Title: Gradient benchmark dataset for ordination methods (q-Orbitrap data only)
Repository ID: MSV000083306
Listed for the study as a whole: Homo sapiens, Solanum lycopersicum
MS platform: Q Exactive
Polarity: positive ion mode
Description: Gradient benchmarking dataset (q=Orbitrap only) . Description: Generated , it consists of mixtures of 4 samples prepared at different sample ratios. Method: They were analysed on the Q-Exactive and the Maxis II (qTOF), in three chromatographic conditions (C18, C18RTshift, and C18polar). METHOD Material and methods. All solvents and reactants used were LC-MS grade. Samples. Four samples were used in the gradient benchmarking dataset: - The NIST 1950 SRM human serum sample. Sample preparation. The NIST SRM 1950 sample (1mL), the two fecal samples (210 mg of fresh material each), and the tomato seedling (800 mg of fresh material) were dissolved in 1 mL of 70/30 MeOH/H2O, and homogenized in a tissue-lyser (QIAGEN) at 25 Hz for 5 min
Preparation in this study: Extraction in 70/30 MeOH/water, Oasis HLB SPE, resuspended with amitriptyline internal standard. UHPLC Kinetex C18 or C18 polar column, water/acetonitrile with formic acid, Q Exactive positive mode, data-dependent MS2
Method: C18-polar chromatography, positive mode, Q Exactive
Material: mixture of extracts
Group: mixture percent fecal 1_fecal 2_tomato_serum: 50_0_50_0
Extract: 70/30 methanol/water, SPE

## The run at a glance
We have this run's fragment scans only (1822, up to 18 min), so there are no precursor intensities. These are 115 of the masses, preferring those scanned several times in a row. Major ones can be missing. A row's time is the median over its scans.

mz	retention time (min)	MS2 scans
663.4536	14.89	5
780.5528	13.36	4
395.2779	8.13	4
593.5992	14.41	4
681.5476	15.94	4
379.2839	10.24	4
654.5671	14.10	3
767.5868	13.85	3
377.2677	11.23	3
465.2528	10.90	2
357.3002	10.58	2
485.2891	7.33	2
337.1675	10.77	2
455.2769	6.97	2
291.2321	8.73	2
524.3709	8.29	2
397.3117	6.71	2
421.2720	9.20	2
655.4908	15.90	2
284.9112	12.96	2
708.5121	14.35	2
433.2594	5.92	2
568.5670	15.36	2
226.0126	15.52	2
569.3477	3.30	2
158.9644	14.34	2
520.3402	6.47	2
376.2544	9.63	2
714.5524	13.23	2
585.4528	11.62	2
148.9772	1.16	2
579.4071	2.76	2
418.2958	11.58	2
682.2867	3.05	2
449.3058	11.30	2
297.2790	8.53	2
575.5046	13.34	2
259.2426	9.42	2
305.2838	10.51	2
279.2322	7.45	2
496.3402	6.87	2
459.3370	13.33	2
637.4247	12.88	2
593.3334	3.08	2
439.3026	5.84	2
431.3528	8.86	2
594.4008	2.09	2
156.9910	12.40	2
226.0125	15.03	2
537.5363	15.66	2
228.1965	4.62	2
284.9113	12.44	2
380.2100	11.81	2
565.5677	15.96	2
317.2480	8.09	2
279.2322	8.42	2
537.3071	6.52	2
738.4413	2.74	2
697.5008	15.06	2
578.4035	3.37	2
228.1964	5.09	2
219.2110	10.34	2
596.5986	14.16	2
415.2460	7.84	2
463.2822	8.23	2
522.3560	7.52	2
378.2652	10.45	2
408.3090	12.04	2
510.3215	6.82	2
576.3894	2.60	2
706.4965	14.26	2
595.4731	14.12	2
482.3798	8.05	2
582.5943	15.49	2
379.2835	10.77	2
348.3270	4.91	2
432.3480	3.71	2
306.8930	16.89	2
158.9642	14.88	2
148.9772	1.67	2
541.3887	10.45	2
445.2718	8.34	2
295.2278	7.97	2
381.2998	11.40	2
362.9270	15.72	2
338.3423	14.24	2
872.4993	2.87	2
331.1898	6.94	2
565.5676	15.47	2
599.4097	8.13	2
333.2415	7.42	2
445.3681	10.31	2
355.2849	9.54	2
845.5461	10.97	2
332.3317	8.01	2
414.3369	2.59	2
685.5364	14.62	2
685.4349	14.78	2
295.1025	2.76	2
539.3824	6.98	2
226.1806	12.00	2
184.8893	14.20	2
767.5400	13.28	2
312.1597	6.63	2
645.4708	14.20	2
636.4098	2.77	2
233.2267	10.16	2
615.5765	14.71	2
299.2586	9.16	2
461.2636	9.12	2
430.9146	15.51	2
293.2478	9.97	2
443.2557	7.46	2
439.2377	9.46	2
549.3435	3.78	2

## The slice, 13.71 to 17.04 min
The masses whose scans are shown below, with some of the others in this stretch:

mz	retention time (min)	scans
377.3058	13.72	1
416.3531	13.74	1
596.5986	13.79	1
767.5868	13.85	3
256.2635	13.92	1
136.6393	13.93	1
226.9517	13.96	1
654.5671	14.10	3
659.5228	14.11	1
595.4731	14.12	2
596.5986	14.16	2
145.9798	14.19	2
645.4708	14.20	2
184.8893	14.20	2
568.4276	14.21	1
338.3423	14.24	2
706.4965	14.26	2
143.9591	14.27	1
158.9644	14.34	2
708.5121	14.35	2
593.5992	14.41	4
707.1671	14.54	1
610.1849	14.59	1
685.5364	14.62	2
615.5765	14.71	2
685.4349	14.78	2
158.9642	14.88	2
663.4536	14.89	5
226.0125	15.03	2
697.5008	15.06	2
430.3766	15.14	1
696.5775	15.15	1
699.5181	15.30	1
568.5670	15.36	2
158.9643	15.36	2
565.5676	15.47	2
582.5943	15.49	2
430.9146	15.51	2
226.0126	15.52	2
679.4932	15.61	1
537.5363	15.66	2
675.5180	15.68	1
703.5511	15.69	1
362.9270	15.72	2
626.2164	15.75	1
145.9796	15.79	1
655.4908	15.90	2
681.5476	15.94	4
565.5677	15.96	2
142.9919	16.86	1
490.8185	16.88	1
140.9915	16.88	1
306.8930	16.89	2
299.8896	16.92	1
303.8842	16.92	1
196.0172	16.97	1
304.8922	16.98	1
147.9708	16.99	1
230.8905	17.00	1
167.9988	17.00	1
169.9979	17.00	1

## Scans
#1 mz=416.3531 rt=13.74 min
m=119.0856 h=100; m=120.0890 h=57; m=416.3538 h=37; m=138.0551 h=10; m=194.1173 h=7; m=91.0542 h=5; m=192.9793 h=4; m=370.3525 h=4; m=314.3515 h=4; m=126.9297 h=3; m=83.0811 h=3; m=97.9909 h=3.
Ion formula probably C27H46NO2+. This spectrum alone may not be enough to confirm it.
Annotated peaks:
91.0542 = C7H7+
119.0856 = C9H11+
138.0551 = C7H8NO2+
194.1173 = C11H16NO2+
416.3538 = C27H46NO2+ (precursor)

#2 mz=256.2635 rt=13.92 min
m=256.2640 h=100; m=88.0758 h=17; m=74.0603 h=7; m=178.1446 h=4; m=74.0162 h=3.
Ion C16H34NO+, likely [M+H]+ of C16H33NO; structure open.
Structure candidates for C16H33NO [M+H]+, most likely first:
Palmitamide, CCCCCCCCCCCCCCCC(N)=O: 0.09
CCCCC(CCC)CC1CCN(CCO)CC1 (in silico): 0.06
not listed: 0.85
Annotated peaks:
74.0603 = C3H8NO+
88.0758 = C4H10NO+
256.2640 = C16H34NO+ (precursor)

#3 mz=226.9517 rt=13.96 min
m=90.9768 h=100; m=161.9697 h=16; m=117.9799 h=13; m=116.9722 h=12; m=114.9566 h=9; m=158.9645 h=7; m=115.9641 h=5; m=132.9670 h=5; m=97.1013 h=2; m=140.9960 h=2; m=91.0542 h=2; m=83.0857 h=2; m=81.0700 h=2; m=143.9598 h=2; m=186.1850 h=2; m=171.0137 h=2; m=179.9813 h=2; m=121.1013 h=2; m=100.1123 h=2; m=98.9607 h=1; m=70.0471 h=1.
Likely salt cluster ion.

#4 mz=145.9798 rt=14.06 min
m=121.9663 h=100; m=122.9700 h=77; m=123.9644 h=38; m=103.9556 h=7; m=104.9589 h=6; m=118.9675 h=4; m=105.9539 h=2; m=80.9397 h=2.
Likely inorganic or metal-containing ion.

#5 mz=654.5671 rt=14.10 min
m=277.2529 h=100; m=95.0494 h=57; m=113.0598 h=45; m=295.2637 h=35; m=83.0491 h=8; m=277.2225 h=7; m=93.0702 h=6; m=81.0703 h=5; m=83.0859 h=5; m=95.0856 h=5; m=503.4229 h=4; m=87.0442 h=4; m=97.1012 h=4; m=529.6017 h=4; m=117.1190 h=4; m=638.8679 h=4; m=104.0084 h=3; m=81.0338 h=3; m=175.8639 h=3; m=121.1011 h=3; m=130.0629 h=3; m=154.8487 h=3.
Ion formula probably C39H76NO6+. Another ion of the same compound would help confirm this.
Annotated peaks:
81.0703 = C6H9+
83.0491 = C5H7O+
83.0859 = C6H11+
87.0442 = C4H7O2+
93.0702 = C7H9+
95.0494 = C6H7O+
95.0856 = C7H11+
113.0598 = C6H9O2+
277.2529 = C19H33O+
295.2637 = C19H35O2+

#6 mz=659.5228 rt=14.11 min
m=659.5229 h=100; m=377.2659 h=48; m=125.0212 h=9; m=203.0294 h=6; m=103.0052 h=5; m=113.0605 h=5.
Ion formula probably C39H72NaO6+.
Annotated peaks:
113.0605 = C6H9O2+
125.0212 = C4H6NaO3+
377.2659 = C21H38NaO4+
659.5229 = C39H72NaO6+ (precursor)

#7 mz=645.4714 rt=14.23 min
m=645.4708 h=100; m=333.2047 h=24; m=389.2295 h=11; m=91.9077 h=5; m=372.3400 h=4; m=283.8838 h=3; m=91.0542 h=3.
Ion formula probably C37H66NaO7+. A better scan would help confirm this.
Structure candidates for C37H66O7 [M+Na]+, most likely first:
Bullatacin, CCCCCCCCCCC(O)C1CCC(C2CCC(C(O)CCCCCCCCCCC(O)CC3=CC(C)OC3=O)O2)O1: 0.12
not listed: 0.88
Annotated peaks:
91.0542 = C7H7+
333.2047 = C18H30NaO4+
372.3400 = C26H44O+•
389.2295 = C21H34NaO5+
645.4708 = C37H66NaO7+ (precursor)

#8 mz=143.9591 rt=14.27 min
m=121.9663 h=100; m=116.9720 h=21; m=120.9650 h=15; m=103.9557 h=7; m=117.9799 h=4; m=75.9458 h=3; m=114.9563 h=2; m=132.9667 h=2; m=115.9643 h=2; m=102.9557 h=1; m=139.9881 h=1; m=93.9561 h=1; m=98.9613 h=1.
Likely inorganic or metal-containing ion.

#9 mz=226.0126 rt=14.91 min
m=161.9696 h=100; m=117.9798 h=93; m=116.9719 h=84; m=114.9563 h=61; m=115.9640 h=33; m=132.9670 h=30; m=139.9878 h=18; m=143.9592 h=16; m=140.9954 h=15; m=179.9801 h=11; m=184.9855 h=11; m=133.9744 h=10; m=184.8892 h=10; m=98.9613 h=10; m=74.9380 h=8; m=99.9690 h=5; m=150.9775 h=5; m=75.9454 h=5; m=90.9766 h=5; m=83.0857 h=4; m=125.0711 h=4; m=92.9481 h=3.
Likely inorganic or metal-containing ion.

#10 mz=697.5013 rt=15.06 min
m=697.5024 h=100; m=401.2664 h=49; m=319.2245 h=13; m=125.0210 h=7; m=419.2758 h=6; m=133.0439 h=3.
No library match. Ranked ion formulas (unconfirmed): C41H70NaO7+, score 0.18.

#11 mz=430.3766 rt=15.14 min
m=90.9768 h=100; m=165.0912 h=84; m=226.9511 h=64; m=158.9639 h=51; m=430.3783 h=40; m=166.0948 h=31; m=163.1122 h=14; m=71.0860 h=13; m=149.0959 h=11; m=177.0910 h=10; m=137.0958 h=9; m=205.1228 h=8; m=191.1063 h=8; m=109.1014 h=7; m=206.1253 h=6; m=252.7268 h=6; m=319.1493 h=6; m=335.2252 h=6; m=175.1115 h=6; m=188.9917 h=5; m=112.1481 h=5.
Ion formula probably C29H49O2+. The selected precursor is its M+1 isotope peak.

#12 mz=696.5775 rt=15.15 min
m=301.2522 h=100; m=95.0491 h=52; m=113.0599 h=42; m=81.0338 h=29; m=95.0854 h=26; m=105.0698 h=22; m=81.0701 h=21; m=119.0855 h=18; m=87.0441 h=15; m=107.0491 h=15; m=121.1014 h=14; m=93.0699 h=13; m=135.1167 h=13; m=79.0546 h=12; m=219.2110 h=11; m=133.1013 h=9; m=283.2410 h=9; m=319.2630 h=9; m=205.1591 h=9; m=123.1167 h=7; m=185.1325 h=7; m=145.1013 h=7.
Ion formula probably C41H78NO7+.
Annotated peaks:
79.0546 = C6H7+
81.0338 = C5H5O+
81.0701 = C6H9+
87.0441 = C4H7O2+
93.0699 = C7H9+
95.0491 = C6H7O+
95.0854 = C7H11+
105.0698 = C8H9+
107.0491 = C7H7O+
113.0599 = C6H9O2+
119.0855 = C9H11+
123.1167 = C9H15+
133.1013 = C10H13+
135.1167 = C10H15+
145.1013 = C11H13+
185.1325 = C14H17+
205.1591 = C14H21O+
219.2110 = C16H27+
301.2522 = C21H33O+
319.2630 = C21H35O2+

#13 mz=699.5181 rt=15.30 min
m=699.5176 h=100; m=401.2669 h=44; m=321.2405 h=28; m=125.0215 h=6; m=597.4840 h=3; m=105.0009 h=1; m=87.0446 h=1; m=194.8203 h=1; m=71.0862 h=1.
Ion formula probably C41H72NaO7+. A better scan would help confirm this.
Annotated peaks:
125.0215 = C4H6NaO3+
321.2405 = C18H34NaO3+
401.2669 = C23H38NaO4+
597.4840 = C37H66NaO4+
699.5176 = C41H72NaO7+ (precursor)

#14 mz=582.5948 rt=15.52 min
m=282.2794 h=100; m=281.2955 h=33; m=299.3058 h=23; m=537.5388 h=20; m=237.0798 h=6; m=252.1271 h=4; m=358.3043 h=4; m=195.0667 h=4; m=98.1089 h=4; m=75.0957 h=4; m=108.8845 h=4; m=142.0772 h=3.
Ion C36H76N3O2+, likely [M+NH4]+ of C36H72N2O2; structure open.
Structure candidates for C36H72N2O2 [M+NH4]+, most likely first:
N-[2-(hexadecanoylamino)ethyl]octadecanamide, CCCCCCCCCCCCCCCCCC(=O)NCCNC(=O)CCCCCCCCCCCCCCC: 0.45
not listed: 0.55
Annotated peaks:
281.2955 = C18H37N2+
282.2794 = C18H36NO+
299.3058 = C18H39N2O+

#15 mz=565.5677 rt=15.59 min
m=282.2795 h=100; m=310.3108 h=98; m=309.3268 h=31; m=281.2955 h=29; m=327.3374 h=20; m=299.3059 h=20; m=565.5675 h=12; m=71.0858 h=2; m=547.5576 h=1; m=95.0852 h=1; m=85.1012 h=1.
Appears at about the same time as scan 14, and together they fit one molecule, C36H72N2O2, as [M+NH4]+ there and [M+H]+ here. Likely N-[2-(hexadecanoylamino)ethyl]octadecanamide, CCCCCCCCCCCCCCCCCC(=O)NCCNC(=O)CCCCCCCCCCCCCCC or a close isomer (C36H72N2O2, [M+H]+).
Annotated peaks:
281.2955 = C18H37N2+
282.2795 = C18H36NO+
299.3059 = C18H39N2O+
309.3268 = C20H41N2+
310.3108 = C20H40NO+
327.3374 = C20H43N2O+
565.5675 = C36H73N2O2+ (precursor)

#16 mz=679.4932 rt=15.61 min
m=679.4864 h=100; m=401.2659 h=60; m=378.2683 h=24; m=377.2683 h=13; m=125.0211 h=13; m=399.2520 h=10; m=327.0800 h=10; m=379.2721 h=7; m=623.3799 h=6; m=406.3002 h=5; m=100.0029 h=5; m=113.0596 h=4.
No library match. No confident formula. Fragments with one fitting formula: 113.0596 C6H9O2+, 100.0029 C3H2NO3+.

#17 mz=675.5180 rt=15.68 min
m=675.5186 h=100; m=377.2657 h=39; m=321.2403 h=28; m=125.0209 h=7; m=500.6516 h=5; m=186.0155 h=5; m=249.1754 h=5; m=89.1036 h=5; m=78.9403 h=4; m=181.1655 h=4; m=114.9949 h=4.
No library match. Ranked ion formulas (unconfirmed): C39H72NaO7+, score 0.25.

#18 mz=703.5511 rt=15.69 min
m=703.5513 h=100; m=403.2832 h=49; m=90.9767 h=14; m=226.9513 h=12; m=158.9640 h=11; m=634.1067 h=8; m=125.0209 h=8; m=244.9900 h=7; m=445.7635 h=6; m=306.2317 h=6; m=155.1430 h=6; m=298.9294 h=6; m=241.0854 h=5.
Ion formula probably C43H75O7+.

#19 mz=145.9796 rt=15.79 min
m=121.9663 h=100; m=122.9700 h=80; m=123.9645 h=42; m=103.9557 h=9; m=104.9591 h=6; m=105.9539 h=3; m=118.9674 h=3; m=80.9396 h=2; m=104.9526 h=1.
Likely inorganic or metal-containing ion.

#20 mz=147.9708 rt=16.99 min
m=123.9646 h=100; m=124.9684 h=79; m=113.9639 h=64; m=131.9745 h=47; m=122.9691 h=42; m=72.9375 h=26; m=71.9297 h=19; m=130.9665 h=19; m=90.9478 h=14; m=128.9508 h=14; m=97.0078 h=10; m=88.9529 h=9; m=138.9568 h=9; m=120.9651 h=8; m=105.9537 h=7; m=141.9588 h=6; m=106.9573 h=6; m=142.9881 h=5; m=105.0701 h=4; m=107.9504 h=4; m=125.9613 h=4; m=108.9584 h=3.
Likely inorganic or metal-containing ion.

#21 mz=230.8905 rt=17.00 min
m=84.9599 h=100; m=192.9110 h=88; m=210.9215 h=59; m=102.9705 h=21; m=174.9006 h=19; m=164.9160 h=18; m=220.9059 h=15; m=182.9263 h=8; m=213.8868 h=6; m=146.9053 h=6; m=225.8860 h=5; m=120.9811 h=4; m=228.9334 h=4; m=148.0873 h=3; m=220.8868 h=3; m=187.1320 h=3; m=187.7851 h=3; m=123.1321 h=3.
Likely inorganic or metal-containing ion.

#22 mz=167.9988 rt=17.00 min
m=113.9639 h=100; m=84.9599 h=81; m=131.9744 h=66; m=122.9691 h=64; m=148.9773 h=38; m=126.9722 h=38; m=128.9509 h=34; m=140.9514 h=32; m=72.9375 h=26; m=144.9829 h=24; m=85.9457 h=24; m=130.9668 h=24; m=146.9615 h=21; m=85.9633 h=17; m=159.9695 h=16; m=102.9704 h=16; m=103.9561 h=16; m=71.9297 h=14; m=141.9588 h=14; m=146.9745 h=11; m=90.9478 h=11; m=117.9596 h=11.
Likely inorganic or metal-containing ion.

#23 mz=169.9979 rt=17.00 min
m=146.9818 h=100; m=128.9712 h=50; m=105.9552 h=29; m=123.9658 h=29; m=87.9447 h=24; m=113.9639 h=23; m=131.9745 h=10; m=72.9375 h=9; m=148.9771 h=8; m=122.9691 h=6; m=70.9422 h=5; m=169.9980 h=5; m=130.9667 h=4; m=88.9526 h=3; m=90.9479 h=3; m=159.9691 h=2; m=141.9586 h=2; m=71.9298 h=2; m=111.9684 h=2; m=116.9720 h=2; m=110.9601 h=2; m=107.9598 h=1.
Likely inorganic or metal-containing ion.

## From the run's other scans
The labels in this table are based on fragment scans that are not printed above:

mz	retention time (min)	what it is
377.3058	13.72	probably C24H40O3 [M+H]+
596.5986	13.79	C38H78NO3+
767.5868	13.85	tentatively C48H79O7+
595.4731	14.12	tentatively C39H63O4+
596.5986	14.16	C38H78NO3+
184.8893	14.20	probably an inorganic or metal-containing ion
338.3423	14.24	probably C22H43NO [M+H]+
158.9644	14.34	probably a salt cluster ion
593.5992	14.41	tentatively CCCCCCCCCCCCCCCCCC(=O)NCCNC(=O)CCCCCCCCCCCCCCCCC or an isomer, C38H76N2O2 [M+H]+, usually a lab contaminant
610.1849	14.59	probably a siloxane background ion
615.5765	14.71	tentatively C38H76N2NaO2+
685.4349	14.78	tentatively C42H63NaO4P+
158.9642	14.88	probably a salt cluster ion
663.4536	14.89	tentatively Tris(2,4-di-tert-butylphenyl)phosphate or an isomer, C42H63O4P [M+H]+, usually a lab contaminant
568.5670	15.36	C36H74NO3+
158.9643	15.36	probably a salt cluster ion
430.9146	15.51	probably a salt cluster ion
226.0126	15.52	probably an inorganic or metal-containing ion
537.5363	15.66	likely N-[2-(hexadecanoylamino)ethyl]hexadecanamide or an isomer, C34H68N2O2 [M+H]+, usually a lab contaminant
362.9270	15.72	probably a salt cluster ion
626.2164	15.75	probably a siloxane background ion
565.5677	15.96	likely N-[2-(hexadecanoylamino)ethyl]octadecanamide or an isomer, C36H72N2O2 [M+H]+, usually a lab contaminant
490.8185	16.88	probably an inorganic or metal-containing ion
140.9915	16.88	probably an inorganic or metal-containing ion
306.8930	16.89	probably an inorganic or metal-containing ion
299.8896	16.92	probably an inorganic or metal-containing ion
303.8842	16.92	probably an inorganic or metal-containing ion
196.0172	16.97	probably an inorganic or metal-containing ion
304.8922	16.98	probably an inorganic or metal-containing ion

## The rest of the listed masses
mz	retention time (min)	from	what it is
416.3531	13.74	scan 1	tentatively C27H46NO2+
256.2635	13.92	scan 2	probably C16H33NO [M+H]+
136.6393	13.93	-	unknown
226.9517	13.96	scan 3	probably a salt cluster ion
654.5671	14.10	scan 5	tentatively C39H76NO6+
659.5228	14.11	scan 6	tentatively C39H72NaO6+
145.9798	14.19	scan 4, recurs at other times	probably an inorganic or metal-containing ion (perhaps background, or a peak's tail)
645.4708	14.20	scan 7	tentatively C37H66NaO7+
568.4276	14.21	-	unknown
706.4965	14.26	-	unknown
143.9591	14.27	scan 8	probably an inorganic or metal-containing ion
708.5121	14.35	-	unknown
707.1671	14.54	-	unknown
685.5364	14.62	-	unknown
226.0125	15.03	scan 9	probably an inorganic or metal-containing ion
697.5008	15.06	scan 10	unknown
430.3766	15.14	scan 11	perhaps an isotope peak of C29H49O2+
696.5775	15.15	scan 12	tentatively C41H78NO7+
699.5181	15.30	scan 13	tentatively C41H72NaO7+
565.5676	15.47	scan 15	likely N-[2-(hexadecanoylamino)ethyl]octadecanamide or an isomer, C36H72N2O2 [M+H]+, usually a lab contaminant
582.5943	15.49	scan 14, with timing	probably [M+NH4]+ of the molecule that gives 565.5676 (likely N-[2-(hexadecanoylamino)ethyl]octadecanamide or an isomer), usually a lab contaminant
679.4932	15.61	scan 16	unknown
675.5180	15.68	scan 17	unknown
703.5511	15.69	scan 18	tentatively C43H75O7+
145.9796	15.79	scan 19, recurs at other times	probably an inorganic or metal-containing ion (perhaps background, or a peak's tail)
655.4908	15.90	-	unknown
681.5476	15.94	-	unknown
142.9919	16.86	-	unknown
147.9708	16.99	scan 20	probably an inorganic or metal-containing ion
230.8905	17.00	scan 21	probably an inorganic or metal-containing ion
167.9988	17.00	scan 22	probably an inorganic or metal-containing ion
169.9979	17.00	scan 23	probably an inorganic or metal-containing ion

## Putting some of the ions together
- At 15.47 min, 2 masses probably come from one molecule, likely N-[2-(hexadecanoylamino)ethyl]octadecanamide or an isomer (C36H72N2O2), usually a lab contaminant: 565.5676 [M+H]+ and 582.5943 [M+NH4]+.